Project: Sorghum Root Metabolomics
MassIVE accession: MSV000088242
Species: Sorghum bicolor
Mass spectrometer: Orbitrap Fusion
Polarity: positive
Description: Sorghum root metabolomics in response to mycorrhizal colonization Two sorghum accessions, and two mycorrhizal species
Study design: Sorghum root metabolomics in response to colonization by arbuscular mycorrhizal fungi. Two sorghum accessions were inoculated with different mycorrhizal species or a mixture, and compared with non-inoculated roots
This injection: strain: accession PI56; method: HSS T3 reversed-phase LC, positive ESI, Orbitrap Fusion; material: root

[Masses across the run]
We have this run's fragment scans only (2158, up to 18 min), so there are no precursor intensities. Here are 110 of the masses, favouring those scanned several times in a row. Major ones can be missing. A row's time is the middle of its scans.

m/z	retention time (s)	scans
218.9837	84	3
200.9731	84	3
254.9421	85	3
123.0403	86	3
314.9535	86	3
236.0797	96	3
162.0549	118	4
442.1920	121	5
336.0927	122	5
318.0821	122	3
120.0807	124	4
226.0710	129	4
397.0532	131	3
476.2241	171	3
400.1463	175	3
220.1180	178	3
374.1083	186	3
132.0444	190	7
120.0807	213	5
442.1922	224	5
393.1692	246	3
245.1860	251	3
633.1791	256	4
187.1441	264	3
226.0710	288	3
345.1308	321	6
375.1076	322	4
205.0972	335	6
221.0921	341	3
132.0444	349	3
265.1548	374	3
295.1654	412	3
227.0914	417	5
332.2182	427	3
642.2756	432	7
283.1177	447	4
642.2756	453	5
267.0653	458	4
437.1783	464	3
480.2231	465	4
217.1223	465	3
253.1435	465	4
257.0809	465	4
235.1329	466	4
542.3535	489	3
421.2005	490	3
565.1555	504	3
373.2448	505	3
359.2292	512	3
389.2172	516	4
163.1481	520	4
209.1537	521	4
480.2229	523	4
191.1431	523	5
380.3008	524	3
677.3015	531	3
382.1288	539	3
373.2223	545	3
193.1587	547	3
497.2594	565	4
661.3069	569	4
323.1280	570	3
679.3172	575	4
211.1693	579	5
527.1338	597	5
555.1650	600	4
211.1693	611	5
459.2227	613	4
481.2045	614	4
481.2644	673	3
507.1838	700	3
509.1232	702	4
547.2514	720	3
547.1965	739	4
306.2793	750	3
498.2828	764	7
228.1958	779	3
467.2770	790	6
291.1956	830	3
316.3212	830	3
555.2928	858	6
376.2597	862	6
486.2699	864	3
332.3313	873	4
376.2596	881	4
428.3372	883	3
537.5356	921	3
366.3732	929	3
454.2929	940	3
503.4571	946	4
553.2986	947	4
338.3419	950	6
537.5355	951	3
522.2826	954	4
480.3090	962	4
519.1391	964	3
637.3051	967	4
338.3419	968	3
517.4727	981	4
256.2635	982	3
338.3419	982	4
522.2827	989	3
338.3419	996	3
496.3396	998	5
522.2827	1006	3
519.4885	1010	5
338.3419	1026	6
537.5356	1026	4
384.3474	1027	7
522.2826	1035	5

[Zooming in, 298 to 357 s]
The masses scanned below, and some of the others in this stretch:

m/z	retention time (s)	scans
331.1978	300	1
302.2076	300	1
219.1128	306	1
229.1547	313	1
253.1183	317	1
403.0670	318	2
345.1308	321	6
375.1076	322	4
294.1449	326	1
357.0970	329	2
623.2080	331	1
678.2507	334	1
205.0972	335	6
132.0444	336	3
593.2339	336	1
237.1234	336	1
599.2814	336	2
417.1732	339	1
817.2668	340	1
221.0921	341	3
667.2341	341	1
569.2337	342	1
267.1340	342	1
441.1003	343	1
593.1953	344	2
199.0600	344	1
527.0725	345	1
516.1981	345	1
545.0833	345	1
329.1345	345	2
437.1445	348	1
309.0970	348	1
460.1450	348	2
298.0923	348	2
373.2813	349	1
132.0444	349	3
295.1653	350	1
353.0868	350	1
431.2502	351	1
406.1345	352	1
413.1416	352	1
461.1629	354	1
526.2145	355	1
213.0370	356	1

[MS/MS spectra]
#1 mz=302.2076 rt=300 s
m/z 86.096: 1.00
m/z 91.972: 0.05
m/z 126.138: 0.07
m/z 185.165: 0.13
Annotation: Likely formula C14H27N3O4 ([M+H]+, ion C14H28N3O4+). Confidence 0.88.
Chance of each structure for C14H27N3O4 [M+H]+: CC(C)CC(N)C(=O)NCC(=O)NC(CC(C)C)C(=O)O: 12%; Val-Ile-Ala, CCC(C)C(NC(=O)C(N)C(C)C)C(=O)NC(C)C(=O)O: 4%; Leu-Ile-Gly, CCC(C)C(NC(=O)C(N)CC(C)C)C(=O)NCC(=O)O: 4%; Ile-Leu-Gly, CCC(C)C(N)C(=O)NC(CC(C)C)C(=O)NCC(=O)O: 4%; none of these: 76%
Assigned peaks: m/z 185.165 C10H21N2O+; m/z 86.096 C5H12N+

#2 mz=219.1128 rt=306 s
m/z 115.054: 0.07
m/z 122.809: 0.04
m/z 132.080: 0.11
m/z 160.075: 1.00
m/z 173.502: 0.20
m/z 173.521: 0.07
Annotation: [M+H]+ of C12H14N2O2; a weak lead is N-Acetylserotonin, CC(=O)NCCc1c[nH]c2ccc(O)cc12 or something close to it. Confidence 0.60. Likely class: Indoles and derivatives.
Chance of each structure for C12H14N2O2 [M+H]+: N-Acetylserotonin, CC(=O)NCCc1c[nH]c2ccc(O)cc12: 12%; none of these: 88%
Assigned peaks: m/z 160.075 C10H10NO+ (C2H5NO lost); m/z 132.080 C9H10N+ (C3H5NO2 lost); m/z 115.054 C9H7+

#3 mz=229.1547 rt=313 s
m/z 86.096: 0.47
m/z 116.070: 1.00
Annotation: [M+H]+ of C11H20N2O3; a weak lead is H-Ile-Pro-OH, CCC(C)C(N)C(=O)N1CCCC1C(=O)O or something close to it. Confidence 0.50. Likely class: Carboxylic acids and derivatives.
Chance of each structure for C11H20N2O3 [M+H]+: H-Ile-Pro-OH, CCC(C)C(N)C(=O)N1CCCC1C(=O)O: 27%; Leucylproline, CC(C)CC(N)C(=O)N1CCCC1C(=O)O: 11%; none of these: 62%
Assigned peaks: m/z 116.070 C5H10NO2+; m/z 86.096 C5H12N+

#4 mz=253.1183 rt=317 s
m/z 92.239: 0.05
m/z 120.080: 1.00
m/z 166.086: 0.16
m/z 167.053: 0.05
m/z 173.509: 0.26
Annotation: Likely formula C12H16N2O4 ([M+H]+, ion C12H17N2O4+). Confidence 0.88. Likely class: Carboxylic acids and derivatives.
Assigned peaks: m/z 166.086 C9H12NO2+ (C3H5NO2 lost); m/z 120.080 C8H10N+

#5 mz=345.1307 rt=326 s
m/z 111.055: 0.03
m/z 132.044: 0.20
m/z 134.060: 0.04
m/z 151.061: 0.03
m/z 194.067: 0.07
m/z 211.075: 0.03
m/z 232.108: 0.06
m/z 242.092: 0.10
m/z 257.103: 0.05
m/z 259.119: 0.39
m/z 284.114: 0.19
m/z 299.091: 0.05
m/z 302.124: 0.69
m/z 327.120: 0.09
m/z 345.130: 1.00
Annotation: Probably not a sample metabolite as such: calcium adduct ion, CaC11H26N2O6Na+. Confidence 0.56.

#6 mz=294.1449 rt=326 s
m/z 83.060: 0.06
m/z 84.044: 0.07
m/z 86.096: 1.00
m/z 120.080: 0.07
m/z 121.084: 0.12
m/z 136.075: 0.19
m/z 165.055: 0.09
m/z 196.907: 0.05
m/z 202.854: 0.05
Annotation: Composition C14H20N3O4+; not identified further. Confidence 0.99. Likely class: Carboxylic acids and derivatives.
Assigned peaks: m/z 165.055 C9H9O3+; m/z 136.075 C8H10NO+; m/z 120.080 C8H10N+; m/z 86.096 C5H12N+; m/z 84.044 C4H6NO+; m/z 83.060 C4H7N2+

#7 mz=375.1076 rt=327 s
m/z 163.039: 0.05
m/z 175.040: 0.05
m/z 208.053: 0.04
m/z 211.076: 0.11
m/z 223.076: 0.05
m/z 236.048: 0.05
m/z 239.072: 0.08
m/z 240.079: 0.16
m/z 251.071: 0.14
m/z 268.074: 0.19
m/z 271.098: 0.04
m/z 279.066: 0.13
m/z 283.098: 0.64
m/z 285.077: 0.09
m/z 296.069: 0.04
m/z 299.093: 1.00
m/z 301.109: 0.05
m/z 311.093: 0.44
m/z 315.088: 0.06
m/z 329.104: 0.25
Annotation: Composition C19H19O8+; not identified further. This ion alone may not settle the call.

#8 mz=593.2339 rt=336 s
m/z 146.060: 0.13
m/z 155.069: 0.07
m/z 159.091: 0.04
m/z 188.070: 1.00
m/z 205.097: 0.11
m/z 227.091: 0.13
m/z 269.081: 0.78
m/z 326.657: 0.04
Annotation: Low-mass fragments fit 155.069 C8H11O3+. Candidate ion formulas, none certain: C28H37N2O12+, score 0.41. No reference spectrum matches.

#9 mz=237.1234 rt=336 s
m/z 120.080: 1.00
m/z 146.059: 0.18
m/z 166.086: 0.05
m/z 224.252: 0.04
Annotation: Likely formula C12H16N2O3 ([M+H]+, ion C12H17N2O3+). Confidence 0.98. Likely class: Carboxylic acids and derivatives.
Chance of each structure for C12H16N2O3 [M+H]+: 2-(ethylcarbamoylamino)-3-phenylpropanoic acid, CCNC(=O)NC(Cc1ccccc1)C(=O)O: 14%; Ala-phe, CC(N)C(=O)NC(Cc1ccccc1)C(=O)O: 11%; beta-Ala-Phe, NCCC(=O)NC(Cc1ccccc1)C(=O)O: 5%; none of these: 70%
Assigned peaks: m/z 166.086 C9H12NO2+ (C3H5NO lost); m/z 146.059 C9H8NO+ (C3H9NO2 lost); m/z 120.080 C8H10N+

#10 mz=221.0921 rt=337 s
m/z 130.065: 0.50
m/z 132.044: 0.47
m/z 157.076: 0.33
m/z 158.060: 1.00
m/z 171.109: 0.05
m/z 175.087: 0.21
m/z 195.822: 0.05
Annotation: [M+H]+ of C11H12N2O3; best candidate, uncertain: Oxindolylalanine, NC(CC1C(=O)Nc2ccccc21)C(=O)O. Confidence 0.56.
Chance of each structure for C11H12N2O3 [M+H]+: Oxindolylalanine, NC(CC1C(=O)Nc2ccccc21)C(=O)O: 56%; O=C(O)C1CC2c3ccccc3NOC2N1: 6%; O=C(O)C1CC2(O)c3ccccc3NC2N1: 5%; none of these: 33%
Assigned peaks: m/z 175.087 C10H11N2O+ (CH2O2 lost); m/z 158.060 C10H8NO+ (CH5NO2 lost); m/z 157.076 C10H9N2+ (CH2O2 + H2O lost); m/z 132.044 C8H6NO+ (C3H7NO2 lost); m/z 130.065 C9H8N+ (C2H5NO3 lost)

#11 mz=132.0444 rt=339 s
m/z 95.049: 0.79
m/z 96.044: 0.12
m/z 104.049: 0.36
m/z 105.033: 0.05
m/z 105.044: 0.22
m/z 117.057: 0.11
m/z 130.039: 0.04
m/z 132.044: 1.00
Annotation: Tentative composition C8H6NO+. Possibly formed in the source.

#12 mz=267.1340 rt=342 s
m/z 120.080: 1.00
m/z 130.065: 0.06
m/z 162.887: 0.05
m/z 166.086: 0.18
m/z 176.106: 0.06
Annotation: Likely formula C13H18N2O4 ([M+H]+, ion C13H19N2O4+). Confidence 0.87. Likely class: Carboxylic acids and derivatives.
Chance of each structure for C13H18N2O4 [M+H]+: NCC(O)CC(=O)NC(Cc1ccccc1)C(=O)O (in silico): 9%; 2-(2-hydroxypropylcarbamoylamino)-3-phenylpropanoic acid, CC(O)CNC(=O)NC(Cc1ccccc1)C(=O)O: 7%; H-Thr-Phe-OH, CC(O)C(N)C(=O)NC(Cc1ccccc1)C(=O)O: 6%; none of these: 78%
Assigned peaks: m/z 176.106 C11H14NO+ (C2H5NO3 lost); m/z 166.086 C9H12NO2+; m/z 130.065 C9H8N+; m/z 120.080 C8H10N+

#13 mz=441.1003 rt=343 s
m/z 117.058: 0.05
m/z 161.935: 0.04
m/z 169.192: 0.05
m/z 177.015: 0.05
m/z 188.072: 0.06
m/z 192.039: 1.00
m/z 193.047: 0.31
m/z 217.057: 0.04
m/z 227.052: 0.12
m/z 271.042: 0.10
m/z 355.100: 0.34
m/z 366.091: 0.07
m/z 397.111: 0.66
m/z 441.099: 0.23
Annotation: Likely formula C17H22O12 ([M+Na]+, ion C17H22NaO12+). Confidence 0.98. Likely class: Organooxygen compounds.
Chance of each structure for C17H22O12 [M+Na]+: COc1cc(O)cc(OC)c1OC1OC(COC(=O)CC(=O)O)C(O)C(O)C1O (in silico): 13%; COc1cc(OC2OC(COC(=O)CC(=O)O)C(O)C(O)C2O)cc(OC)c1O (in silico): 11%; none of these: 76%
Assigned peaks: m/z 441.099 C17H22NaO12+ (precursor); m/z 355.100 C16H19O9+ (CH3NaO3 lost); m/z 271.042 C9H12NaO8+; m/z 227.052 C8H12NaO6+; m/z 193.047 C8H10NaO4+; m/z 192.039 C8H9NaO4+•; m/z 177.015 C7H6NaO4+

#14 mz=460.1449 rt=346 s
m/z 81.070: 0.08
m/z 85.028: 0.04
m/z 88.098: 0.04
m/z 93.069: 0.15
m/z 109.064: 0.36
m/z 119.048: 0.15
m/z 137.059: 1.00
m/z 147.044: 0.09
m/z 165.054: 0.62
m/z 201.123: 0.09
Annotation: Level 4: C19H22O12 | [M+NH4]+.
Assigned peaks: m/z 165.054 C9H9O3+; m/z 147.044 C9H7O2+; m/z 137.059 C8H9O2+; m/z 119.048 C8H7O+; m/z 109.064 C7H9O+; m/z 93.069 C7H9+; m/z 85.028 C4H5O2+; m/z 81.070 C6H9+

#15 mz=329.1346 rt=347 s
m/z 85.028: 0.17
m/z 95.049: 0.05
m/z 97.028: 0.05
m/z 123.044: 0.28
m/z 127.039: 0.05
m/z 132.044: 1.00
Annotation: Likely formula C14H17NO7 ([M+NH4]+, ion C14H21N2O7+). Confidence 1.00.
Chance of each structure for C14H17NO7 [M+NH4]+: Dhurrin, N#CC(OC1OC(CO)C(O)C(O)C1O)c1ccc(O)cc1: 57%; none of these: 43%
Assigned peaks: m/z 132.044 C8H6NO+; m/z 127.039 C6H7O3+; m/z 123.044 C7H7O2+; m/z 97.028 C5H5O2+; m/z 95.049 C6H7O+; m/z 85.028 C4H5O2+

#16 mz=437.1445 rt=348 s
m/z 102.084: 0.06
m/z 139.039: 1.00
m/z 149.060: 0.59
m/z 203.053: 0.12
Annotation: Composition C21H25O10+; not identified further. Confidence 0.99. Likely class: Flavonoids.
Chance of each structure for C21H24O10 [M+H]+: epiafzelechin 3-o-beta-d-allopyranoside, OCC1OC(OC2Cc3c(O)cc(O)cc3OC2c2ccc(O)cc2)C(O)C(O)C1O: 7%; OCC1OC(Oc2cc(O)c3c(c2)OC(c2ccc(O)cc2)C(O)C3)C(O)C(O)C1O: 4%; none of these: 89%
Assigned peaks: m/z 149.060 C9H9O2+; m/z 139.039 C7H7O3+

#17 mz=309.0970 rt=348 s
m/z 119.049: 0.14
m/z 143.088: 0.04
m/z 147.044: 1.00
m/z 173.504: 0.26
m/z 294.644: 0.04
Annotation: [M+H-H2O]+ of C15H18O8; a weak lead is O=C(C=Cc1ccc(O)cc1)OC1C(O)OC(CO)C(O)C1O or something close to it. Confidence 0.51. Likely class: Cinnamic acids and derivatives.
Assigned peaks: m/z 147.044 C9H7O2+; m/z 119.049 C8H7O+

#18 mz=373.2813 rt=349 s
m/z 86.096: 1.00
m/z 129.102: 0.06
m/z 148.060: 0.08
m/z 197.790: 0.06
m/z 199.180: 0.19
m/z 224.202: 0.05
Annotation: Likely isoleucylisoleucyllysine, CCC(C)C(N)C(=O)NC(C(=O)NC(CCCCN)C(=O)O)C(C)CC or a close isomer (C18H36N4O4, [M+H]+). Confidence 0.83. Likely class: Polypeptides.
Assigned peaks: m/z 199.180 C11H23N2O+; m/z 148.060 C5H10NO4+; m/z 129.102 C6H13N2O+; m/z 86.096 C5H12N+

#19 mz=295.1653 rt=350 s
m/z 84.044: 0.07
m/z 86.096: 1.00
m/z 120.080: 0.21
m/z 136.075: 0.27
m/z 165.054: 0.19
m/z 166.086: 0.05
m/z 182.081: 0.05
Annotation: [M+H]+ of C15H22N2O4; a weak lead is H-Leu-Tyr-OH, CC(C)CC(N)C(=O)NC(Cc1ccc(O)cc1)C(=O)O or something close to it. Confidence 0.56. Likely class: Carboxylic acids and derivatives.
Assigned peaks: m/z 182.081 C9H12NO3+; m/z 166.086 C9H12NO2+; m/z 165.054 C9H9O3+; m/z 136.075 C8H10NO+; m/z 120.080 C8H10N+; m/z 86.096 C5H12N+; m/z 84.044 C4H6NO+

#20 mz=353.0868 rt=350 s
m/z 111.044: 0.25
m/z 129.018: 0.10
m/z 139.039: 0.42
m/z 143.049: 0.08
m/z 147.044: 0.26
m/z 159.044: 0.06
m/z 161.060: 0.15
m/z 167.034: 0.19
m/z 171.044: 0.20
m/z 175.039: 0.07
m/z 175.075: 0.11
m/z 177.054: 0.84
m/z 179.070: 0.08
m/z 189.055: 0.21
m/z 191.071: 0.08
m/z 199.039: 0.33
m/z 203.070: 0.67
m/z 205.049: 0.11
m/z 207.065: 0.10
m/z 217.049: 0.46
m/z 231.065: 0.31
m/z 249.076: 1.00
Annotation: Likely formula C16H16O9 ([M+H]+, ion C16H17O9+). Confidence 0.87.
Assigned peaks: m/z 249.076 C13H13O5+; m/z 231.065 C13H11O4+; m/z 217.049 C12H9O4+; m/z 207.065 C11H11O4+; m/z 205.049 C11H9O4+; m/z 203.070 C12H11O3+; m/z 199.039 C12H7O3+; m/z 191.071 C11H11O3+; m/z 189.055 C11H9O3+; m/z 179.070 C10H11O3+; m/z 177.054 C10H9O3+; m/z 175.075 C11H11O2+; m/z 175.039 C10H7O3+; m/z 171.044 C11H7O2+; m/z 167.034 C8H7O4+; m/z 161.060 C10H9O2+; m/z 159.044 C10H7O2+; m/z 147.044 C9H7O2+; m/z 143.049 C10H7O+; m/z 139.039 C7H7O3+; m/z 129.018 C5H5O4+; m/z 111.044 C6H7O2+

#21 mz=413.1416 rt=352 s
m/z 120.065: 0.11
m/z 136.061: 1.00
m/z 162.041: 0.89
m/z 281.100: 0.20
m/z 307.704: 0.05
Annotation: Likely N6-Threonylcarbamoyladenosine, CC(O)C(NC(=O)Nc1ncnc2c1ncn2C1OC(CO)C(O)C1O)C(=O)O (C15H20N6O8, [M+H]+). Confidence 0.76. Likely class: Purine nucleosides.
Chance of each structure for C15H20N6O8 [M+H]+: N6-Threonylcarbamoyladenosine, CC(O)C(NC(=O)Nc1ncnc2c1ncn2C1OC(CO)C(O)C1O)C(=O)O: 76%; none of these: 24%
Assigned peaks: m/z 281.100 C12H15N3O5+•; m/z 162.041 C6H4N5O+; m/z 136.061 C5H6N5+ protonated adenine; m/z 120.065 C4H10NO3+ from *NC(C(=O)O)C(C)O

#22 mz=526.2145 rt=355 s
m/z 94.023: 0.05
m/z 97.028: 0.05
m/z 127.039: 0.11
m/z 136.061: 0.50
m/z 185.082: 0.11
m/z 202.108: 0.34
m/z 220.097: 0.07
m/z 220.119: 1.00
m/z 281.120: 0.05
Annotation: Tentative composition C22H32N5O10+. Confidence 0.76.
Assigned peaks: m/z 220.119 C10H14N5O+; m/z 220.097 C12H14NO3+; m/z 202.108 C10H12N5+; m/z 185.082 C10H9N4+; m/z 136.061 C5H6N5+; m/z 127.039 C6H7O3+; m/z 97.028 C5H5O2+

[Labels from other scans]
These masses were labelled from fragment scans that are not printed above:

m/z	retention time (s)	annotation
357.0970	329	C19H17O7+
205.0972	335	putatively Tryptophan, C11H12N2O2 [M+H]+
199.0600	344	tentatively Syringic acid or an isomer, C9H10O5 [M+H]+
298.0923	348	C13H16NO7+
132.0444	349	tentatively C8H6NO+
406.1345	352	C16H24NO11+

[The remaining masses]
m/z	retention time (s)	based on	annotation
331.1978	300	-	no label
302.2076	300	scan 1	probably C14H27N3O4 [M+H]+
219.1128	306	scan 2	tentatively N-Acetylserotonin or an isomer, C12H14N2O2 [M+H]+
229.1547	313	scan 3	tentatively H-Ile-Pro-OH or an isomer, C11H20N2O3 [M+H]+
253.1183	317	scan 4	probably C12H16N2O4 [M+H]+
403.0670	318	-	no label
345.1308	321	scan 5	probably a calcium adduct ion
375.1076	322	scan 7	probably C19H19O8+
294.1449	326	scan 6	C14H20N3O4+
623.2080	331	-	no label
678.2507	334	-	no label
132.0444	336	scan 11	tentatively C8H6NO+
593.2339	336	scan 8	no label
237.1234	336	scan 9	probably C12H16N2O3 [M+H]+
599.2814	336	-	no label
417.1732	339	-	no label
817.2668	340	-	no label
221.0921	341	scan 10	tentatively Oxindolylalanine, C11H12N2O3 [M+H]+
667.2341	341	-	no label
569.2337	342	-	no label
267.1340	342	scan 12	probably C13H18N2O4 [M+H]+
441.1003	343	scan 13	probably C17H22O12 [M+Na]+
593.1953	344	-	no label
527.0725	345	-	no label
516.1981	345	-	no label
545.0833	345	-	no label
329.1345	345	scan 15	probably C14H17NO7 [M+NH4]+
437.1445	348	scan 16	C21H25O10+
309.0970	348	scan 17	tentatively O=C(C=Cc1ccc(O)cc1)OC1C(O)OC(CO)C(O)C1O or an isomer, C15H18O8 [M+H-H2O]+
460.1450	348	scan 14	probably C19H22O12 [M+NH4]+
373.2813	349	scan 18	likely isoleucylisoleucyllysine or an isomer, C18H36N4O4 [M+H]+
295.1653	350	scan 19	tentatively H-Leu-Tyr-OH or an isomer, C15H22N2O4 [M+H]+
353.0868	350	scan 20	probably C16H16O9 [M+H]+
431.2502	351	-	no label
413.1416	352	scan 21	likely N6-Threonylcarbamoyladenosine, C15H20N6O8 [M+H]+
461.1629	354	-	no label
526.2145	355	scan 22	tentatively C22H32N5O10+
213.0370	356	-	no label